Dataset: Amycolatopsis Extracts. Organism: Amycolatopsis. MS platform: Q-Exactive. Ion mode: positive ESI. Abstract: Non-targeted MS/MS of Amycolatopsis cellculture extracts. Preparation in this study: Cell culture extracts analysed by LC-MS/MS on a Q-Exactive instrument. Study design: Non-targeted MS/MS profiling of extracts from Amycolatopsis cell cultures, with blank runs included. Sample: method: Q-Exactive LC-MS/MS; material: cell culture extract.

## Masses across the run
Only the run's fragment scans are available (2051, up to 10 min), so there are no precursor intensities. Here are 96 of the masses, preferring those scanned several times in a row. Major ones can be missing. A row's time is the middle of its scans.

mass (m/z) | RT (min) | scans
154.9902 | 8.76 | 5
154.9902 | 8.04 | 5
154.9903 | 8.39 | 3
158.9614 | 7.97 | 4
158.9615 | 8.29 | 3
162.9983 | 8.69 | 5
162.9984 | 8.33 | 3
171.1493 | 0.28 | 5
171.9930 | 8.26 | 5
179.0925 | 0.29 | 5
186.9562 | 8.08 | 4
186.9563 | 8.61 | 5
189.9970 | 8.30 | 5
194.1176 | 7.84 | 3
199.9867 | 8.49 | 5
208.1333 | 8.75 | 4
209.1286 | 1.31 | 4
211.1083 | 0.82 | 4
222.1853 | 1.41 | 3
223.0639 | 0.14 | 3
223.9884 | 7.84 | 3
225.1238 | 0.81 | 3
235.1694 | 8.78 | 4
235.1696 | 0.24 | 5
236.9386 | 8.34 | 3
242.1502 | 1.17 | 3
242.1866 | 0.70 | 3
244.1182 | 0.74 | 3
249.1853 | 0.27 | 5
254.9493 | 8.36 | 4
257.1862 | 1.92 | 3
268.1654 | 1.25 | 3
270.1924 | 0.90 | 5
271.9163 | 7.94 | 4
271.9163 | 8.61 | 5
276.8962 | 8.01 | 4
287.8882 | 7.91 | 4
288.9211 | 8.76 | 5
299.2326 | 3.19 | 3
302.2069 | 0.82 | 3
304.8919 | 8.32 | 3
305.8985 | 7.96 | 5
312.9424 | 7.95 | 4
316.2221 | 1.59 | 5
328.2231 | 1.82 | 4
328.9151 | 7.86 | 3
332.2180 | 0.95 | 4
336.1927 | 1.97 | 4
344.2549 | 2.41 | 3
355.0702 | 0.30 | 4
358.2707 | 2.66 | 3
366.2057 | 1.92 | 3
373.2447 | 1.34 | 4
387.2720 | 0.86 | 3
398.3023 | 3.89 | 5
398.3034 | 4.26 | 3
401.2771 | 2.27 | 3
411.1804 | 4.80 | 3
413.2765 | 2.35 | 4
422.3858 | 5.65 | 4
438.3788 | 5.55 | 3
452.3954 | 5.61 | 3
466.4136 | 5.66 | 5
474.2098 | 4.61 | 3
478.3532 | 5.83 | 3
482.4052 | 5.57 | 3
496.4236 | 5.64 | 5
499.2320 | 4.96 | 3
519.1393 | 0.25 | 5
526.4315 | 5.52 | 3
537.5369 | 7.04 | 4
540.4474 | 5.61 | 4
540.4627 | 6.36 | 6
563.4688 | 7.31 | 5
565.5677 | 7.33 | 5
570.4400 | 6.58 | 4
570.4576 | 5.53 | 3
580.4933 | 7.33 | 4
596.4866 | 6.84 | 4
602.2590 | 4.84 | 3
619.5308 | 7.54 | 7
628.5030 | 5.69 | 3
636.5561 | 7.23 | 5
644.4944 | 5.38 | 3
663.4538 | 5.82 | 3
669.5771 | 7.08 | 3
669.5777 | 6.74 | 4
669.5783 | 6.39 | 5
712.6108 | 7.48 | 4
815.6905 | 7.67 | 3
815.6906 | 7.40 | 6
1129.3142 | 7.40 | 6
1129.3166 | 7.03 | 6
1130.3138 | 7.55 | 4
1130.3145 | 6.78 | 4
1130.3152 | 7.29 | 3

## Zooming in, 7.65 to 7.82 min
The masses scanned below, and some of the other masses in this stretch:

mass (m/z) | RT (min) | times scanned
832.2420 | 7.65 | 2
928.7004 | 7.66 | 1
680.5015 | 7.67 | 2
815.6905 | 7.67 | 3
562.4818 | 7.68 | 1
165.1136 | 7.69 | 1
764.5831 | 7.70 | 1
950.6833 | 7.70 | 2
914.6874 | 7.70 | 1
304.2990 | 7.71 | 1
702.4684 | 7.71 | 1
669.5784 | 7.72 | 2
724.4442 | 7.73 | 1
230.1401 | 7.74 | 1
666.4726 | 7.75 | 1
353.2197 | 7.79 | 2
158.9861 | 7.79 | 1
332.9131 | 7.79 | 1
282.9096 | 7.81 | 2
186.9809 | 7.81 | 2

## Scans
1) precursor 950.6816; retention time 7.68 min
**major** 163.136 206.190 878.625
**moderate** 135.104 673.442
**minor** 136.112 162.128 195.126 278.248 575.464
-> Fragments with one fitting formula: 162.128 C11H16N+, 136.112 C9H14N+. No confident formula. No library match.

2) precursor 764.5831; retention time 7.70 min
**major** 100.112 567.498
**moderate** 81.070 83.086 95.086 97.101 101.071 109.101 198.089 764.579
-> Fragments with one fitting formula: 101.071 C4H9N2O+, 100.112 C6H14N+, 97.101 C7H13+, 95.086 C7H11+, 83.086 C6H11+. No confident formula. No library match.

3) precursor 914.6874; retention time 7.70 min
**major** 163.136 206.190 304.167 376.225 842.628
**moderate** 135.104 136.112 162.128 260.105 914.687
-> Fragments with one fitting formula: 162.128 C11H16N+, 136.112 C9H14N+. No confident formula. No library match.

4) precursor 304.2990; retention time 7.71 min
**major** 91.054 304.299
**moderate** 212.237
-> [M]+ of C21H38N: Benzododecinium, CCCCCCCCCCCC[N+](C)(C)Cc1ccccc1, or an isomer much like it. Likely class: Benzene and substituted derivatives.
Possible structures for C21H38N [M]+ (probability):
Benzododecinium, CCCCCCCCCCCC[N+](C)(C)Cc1ccccc1, p=48%
something else, p=52%

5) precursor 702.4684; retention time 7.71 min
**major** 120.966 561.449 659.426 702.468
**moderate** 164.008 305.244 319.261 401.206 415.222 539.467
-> Losses from the precursor: C2H8NO4P to 561.449. Likely formula C35H70NO9P ([M+Na]+, ion C35H70NNaO9P+). Likely class: Glycerophospholipids.

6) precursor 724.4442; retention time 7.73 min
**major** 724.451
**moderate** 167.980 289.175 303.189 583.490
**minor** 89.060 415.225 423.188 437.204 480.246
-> Fragments with one fitting formula: 89.060 C4H9O2+. Often a marker: 89.060 (polyethylene glycol unit); isomers are possible. No confident formula. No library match.

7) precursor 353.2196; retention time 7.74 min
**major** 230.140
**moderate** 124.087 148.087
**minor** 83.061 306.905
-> Fragments with one fitting formula: 148.087 C8H10N3+, 124.087 C6H10N3+. Formula candidates: C17H29N4O4+ 0.09. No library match.

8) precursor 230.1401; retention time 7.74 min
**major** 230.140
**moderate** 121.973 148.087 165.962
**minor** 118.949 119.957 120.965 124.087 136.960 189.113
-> Tentative composition C12H16N5+. This scan alone may not settle the call.

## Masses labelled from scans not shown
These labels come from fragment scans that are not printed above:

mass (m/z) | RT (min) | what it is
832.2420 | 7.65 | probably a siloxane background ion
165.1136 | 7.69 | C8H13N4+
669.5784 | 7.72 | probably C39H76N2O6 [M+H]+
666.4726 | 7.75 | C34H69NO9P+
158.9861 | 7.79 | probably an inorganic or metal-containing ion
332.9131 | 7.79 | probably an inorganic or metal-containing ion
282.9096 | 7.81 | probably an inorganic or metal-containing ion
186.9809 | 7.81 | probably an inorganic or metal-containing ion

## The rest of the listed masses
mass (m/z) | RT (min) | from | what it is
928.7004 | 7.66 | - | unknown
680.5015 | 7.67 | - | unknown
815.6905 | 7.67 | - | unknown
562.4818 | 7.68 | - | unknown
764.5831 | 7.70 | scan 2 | unknown
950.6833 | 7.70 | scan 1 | unknown
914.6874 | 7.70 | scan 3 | unknown
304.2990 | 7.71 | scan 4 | Benzododecinium or an isomer, C21H38N [M]+, usually a lab contaminant
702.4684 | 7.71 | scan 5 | probably C35H70NO9P [M+Na]+
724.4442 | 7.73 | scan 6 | unknown
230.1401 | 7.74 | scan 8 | tentatively C12H16N5+
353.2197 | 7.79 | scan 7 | unknown